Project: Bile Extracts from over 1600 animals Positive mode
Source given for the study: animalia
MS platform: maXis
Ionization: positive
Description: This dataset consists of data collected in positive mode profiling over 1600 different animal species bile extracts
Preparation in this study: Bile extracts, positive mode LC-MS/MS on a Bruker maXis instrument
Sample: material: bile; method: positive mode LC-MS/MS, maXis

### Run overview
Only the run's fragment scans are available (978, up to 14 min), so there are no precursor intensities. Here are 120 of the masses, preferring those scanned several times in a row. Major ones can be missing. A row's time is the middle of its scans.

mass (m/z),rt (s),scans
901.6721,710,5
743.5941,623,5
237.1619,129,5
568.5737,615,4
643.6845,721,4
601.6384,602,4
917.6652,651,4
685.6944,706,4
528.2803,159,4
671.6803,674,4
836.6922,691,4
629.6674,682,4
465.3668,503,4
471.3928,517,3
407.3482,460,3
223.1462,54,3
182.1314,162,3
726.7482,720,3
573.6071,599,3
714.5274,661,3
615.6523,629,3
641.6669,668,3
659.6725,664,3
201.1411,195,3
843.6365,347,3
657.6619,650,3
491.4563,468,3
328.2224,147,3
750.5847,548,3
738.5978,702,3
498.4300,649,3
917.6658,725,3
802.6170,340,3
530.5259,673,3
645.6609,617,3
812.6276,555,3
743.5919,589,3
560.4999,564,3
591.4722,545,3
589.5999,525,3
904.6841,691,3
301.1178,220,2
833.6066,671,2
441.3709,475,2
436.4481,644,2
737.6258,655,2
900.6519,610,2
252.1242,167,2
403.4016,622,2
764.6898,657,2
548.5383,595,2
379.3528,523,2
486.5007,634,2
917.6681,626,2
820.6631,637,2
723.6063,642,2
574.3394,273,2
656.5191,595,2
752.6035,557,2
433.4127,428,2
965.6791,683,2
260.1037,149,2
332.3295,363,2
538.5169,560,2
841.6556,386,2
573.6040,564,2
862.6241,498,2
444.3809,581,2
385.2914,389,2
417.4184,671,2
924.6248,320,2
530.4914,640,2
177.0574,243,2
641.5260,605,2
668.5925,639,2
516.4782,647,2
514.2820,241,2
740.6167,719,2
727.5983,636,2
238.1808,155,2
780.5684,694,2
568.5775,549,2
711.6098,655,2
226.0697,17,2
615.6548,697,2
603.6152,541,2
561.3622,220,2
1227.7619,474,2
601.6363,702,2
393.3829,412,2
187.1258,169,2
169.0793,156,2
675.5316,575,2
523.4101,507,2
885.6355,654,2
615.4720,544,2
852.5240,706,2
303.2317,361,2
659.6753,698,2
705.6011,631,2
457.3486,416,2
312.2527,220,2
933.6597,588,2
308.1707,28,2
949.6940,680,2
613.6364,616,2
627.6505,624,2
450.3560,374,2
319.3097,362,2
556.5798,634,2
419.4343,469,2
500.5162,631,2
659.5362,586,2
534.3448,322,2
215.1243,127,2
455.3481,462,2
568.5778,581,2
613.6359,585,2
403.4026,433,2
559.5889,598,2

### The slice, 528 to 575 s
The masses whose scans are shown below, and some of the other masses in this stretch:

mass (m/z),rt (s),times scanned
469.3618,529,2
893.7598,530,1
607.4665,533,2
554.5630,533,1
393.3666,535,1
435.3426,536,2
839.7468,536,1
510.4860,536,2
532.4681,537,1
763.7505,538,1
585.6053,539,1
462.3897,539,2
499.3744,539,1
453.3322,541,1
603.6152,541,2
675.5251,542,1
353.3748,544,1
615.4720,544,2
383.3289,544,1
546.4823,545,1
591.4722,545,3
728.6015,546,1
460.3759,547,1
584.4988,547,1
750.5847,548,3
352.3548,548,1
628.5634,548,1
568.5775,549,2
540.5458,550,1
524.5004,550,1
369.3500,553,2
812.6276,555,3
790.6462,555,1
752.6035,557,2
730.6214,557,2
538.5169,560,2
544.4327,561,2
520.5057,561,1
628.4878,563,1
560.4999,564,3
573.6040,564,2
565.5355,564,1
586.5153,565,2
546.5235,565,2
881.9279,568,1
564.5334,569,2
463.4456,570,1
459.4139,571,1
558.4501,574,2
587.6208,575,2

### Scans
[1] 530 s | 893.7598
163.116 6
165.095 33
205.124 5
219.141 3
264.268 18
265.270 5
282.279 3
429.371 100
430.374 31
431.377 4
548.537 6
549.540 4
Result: Tentative composition C58H101O6+. This ion alone may not settle the call.

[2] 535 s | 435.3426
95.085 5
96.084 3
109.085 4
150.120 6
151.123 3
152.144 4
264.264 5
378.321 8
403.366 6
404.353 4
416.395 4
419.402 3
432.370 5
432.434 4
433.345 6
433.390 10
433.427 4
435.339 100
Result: Small ions: 152.144 C10H18N+, 151.123 C9H15N2+.

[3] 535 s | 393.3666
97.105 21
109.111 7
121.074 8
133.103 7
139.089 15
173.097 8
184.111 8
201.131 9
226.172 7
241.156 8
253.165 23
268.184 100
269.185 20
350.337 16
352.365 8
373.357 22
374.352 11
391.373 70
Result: No annotation.

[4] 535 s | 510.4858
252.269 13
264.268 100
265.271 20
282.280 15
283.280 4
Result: Level 3: Cer 18:1;O2/14:0 | C32H63NO3 | [M+H]+.

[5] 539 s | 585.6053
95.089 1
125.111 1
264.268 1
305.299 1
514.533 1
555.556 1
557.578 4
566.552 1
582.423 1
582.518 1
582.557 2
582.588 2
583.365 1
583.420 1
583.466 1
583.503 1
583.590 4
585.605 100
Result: Mass differences fit C2H4 to 557.578.

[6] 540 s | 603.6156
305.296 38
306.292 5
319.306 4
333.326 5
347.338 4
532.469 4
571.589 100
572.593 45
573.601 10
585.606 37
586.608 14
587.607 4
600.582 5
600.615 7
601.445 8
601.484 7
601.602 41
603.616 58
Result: Mass differences fit H2O to 585.606, CH4O to 571.589. Formula candidates: C40H79N2O+, score 0.77. The first would be C40H78N2O as [M+H]+.

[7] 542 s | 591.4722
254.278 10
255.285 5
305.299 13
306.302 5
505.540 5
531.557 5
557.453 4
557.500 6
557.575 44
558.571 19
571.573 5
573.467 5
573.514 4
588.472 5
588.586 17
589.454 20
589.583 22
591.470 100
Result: Mass differences fit H2O to 573.467. Composition C38H64NaO3+; not identified further. This ion alone may not settle the call.

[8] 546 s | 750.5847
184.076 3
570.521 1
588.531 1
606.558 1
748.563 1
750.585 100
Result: Mass differences fit C6H10O5 to 588.531, C6H12O6 to 570.521.

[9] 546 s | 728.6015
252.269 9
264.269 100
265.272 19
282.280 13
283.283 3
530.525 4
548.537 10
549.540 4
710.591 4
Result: The fragments point to hexosylceramide: HexCer 18:1;O2/18:0, C42H81NO8, [M+H]+.

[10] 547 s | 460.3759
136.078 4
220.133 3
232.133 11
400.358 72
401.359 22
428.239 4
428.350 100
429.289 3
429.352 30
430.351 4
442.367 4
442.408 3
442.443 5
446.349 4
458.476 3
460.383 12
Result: Mass differences fit CH4O to 428.350, C2H4O2 to 400.358.

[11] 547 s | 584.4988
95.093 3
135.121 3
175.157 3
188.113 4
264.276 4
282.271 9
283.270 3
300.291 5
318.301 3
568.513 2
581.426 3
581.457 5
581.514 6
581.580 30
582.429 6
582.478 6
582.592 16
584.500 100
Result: Tentative composition C38H66NO3+. A better scan would help confirm this.

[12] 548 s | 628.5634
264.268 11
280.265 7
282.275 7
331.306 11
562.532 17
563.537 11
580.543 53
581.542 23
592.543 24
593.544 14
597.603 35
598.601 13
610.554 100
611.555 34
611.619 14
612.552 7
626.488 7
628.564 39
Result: Mass differences fit H2O to 610.554, 2 H2O to 592.543. Ion C41H74NO3+, likely [M+H]+ of C41H73NO3; structure open.

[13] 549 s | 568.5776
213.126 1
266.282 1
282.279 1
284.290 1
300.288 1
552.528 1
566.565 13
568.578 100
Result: Reads as inorganic or metal-containing ion. A better scan would help confirm this.

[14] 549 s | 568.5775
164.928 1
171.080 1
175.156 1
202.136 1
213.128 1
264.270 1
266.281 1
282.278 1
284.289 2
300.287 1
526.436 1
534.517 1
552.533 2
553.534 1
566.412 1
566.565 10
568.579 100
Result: Reads as inorganic or metal-containing ion. A better scan would help confirm this.

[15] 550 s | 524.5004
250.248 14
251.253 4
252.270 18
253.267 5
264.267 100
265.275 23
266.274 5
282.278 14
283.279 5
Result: ceramide; Cer 18:1;O2/15:0; C33H65NO3; [M+H]+.

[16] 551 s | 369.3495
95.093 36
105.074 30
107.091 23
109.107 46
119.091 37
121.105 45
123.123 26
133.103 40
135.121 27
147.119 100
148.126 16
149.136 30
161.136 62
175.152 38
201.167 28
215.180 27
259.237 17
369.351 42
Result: Composition C27H45+; not identified further. Much of the strong signal is not assigned to this ion.

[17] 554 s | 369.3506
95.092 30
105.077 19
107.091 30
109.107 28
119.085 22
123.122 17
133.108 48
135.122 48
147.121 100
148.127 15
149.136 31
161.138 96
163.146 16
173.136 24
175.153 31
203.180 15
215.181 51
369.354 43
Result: Composition C27H45+; not identified further. Much of the strong signal is not assigned to this ion.

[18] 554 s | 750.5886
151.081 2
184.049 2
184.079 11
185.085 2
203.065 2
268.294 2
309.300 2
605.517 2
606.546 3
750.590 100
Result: Appears at about the same time as scan 9, and together they fit one molecule, C42H81NO8, as [M+H]+ there and [M+Na]+ here. Going by this scan only: Tentative composition C44H80NO8+. A better scan would help confirm this.

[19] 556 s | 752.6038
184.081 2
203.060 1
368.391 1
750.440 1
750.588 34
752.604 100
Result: Tentative composition C42H83NNaO8+. This ion alone may not settle the call.

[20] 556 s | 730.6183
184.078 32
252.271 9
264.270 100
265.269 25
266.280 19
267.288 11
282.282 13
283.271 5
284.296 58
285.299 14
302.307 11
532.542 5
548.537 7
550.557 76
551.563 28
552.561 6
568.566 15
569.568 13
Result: Mass differences fit C6H10O5 to 568.566, C6H12O6 to 550.557. Tentatively the lipid HexCer 36:0;O2 (C42H83NO8, [M+H]+).

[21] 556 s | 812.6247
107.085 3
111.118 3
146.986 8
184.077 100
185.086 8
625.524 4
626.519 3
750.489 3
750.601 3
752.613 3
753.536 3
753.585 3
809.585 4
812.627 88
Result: Tentative composition C44H87NNaO10+. This ion alone may not settle the call.

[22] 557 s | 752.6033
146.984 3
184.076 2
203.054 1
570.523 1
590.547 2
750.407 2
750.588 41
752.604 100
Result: Comes out with scan 20, and together they fit one molecule, C42H83NO8, as [M+H]+ there and [M+Na]+ here. That would make the ion C42H83NNaO8+.

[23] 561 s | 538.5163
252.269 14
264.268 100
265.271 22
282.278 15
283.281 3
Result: Lipid: Cer 18:1;O2/16:0 (C34H67NO3, [M+H]+).

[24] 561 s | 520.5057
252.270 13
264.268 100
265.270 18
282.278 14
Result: Cer 18:1;O2/16:0, C34H67NO3, [M+H-H2O]+; ceramide by its class-specific fragments. Double-bond positions are not determined.

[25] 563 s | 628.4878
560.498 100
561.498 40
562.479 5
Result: Tentative composition C37H67NNaO5+. This ion alone may not settle the call.

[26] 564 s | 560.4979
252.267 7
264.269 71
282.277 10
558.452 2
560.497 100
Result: Elutes with scan 23, and together they fit one molecule, C34H67NO3, as [M+H]+ there and [M+Na]+ here. Probably Cer 34:1;O2, C34H67NO3, as [M+Na]+. This ion alone may not settle the call.

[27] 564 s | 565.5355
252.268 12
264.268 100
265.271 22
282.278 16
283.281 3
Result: Tentatively the lipid Cer 36:2;O2 (C36H69NO3, [M+H]+). The selected precursor is its M+1 isotope peak.

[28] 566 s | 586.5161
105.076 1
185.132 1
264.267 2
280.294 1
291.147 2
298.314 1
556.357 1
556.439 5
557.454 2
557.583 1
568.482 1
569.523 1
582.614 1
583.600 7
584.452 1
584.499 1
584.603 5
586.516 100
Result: Tentative composition C38H68NO3+. A better scan would help confirm this.

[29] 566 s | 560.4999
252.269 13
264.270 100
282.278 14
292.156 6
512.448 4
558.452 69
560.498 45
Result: Comes out with scan 23, and the two masses fit one molecule, C34H67NO3, as [M+H]+ there and [M+Na]+ here. Going by this scan only: Ion C36H66NO3+, likely [M+H]+ of C36H65NO3; structure open.

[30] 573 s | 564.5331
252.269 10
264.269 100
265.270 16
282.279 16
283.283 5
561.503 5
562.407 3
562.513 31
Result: [M+H]+ of Cer 18:1;O2/18:1, C36H69NO3 (rule-based lipid annotation).

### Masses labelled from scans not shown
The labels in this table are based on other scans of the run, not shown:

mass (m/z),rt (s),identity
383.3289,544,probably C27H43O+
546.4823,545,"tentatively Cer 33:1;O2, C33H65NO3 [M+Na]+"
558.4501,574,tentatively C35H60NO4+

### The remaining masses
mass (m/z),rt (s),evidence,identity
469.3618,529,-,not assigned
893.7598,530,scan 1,tentatively C58H101O6+
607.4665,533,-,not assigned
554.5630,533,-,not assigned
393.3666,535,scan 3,not assigned
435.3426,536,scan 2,not assigned
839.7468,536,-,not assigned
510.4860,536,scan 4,"Cer 18:1;O2/14:0, C32H63NO3 [M+H]+"
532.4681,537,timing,probably [M+Na]+ of the molecule that gives 510.4860 (Cer 18:1;O2/14:0)
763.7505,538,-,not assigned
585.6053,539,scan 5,not assigned
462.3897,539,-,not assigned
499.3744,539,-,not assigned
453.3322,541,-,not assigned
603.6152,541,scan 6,not assigned
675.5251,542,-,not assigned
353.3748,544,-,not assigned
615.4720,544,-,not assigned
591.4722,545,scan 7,probably C38H64NaO3+
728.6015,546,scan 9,"HexCer 18:1;O2/18:0, C42H81NO8 [M+H]+"
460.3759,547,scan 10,not assigned
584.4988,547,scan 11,tentatively C38H66NO3+
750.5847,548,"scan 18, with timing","tentatively C44H80NO8+, though it may just be [M+Na]+ of the molecule that gives 728.6015 (HexCer 18:1;O2/18:0)"
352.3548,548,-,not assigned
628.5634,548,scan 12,probably C41H73NO3 [M+H]+
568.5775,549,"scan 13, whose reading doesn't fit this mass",not assigned
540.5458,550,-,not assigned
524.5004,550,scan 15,"Cer 18:1;O2/15:0, C33H65NO3 [M+H]+"
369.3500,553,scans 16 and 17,probably C27H45+ (the spectrum may be mixed)
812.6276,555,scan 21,tentatively C44H87NNaO10+
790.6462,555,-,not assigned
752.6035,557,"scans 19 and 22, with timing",probably [M+Na]+ of the molecule that gives 730.6214 (tentatively HexCer 36:0;O2)
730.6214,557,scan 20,"tentatively HexCer 36:0;O2, C42H83NO8 [M+H]+"
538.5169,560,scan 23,"Cer 18:1;O2/16:0, C34H67NO3 [M+H]+"
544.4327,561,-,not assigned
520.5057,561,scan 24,"Cer 18:1;O2/16:0, C34H67NO3 [M+H-H2O]+"
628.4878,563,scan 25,tentatively C37H67NNaO5+
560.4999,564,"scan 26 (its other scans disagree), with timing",probably [M+Na]+ of the molecule that gives 538.5169 (Cer 18:1;O2/16:0)
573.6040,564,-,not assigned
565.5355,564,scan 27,perhaps an isotope peak of C36H70NO3+
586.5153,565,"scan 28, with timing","tentatively C38H68NO3+, though it may just be [M+Na]+ of the molecule that gives 564.5334 (Cer 18:1;O2/18:1)"
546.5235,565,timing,probably [M+H-H2O]+ of the molecule that gives 564.5334 (Cer 18:1;O2/18:1)
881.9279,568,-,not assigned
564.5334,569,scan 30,"Cer 18:1;O2/18:1, C36H69NO3 [M+H]+"
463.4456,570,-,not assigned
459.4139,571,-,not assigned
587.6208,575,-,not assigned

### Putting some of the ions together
- At 536 s, 2 masses probably come from one molecule, Cer 18:1;O2/14:0 (C32H63NO3): 510.4860 [M+H]+ and 532.4681 [M+Na]+.
- At 557 s, 2 masses probably come from one molecule, tentatively HexCer 36:0;O2 (C42H83NO8): 730.6214 [M+H]+ and 752.6035 [M+Na]+.
- At 560 s, 2 masses probably come from one molecule, Cer 18:1;O2/16:0 (C34H67NO3): 538.5169 [M+H]+ and 560.4999 [M+Na]+.
- At 569 s, 2 masses probably come from one molecule, Cer 18:1;O2/18:1 (C36H69NO3): 564.5334 [M+H]+ and 546.5235 [M+H-H2O]+.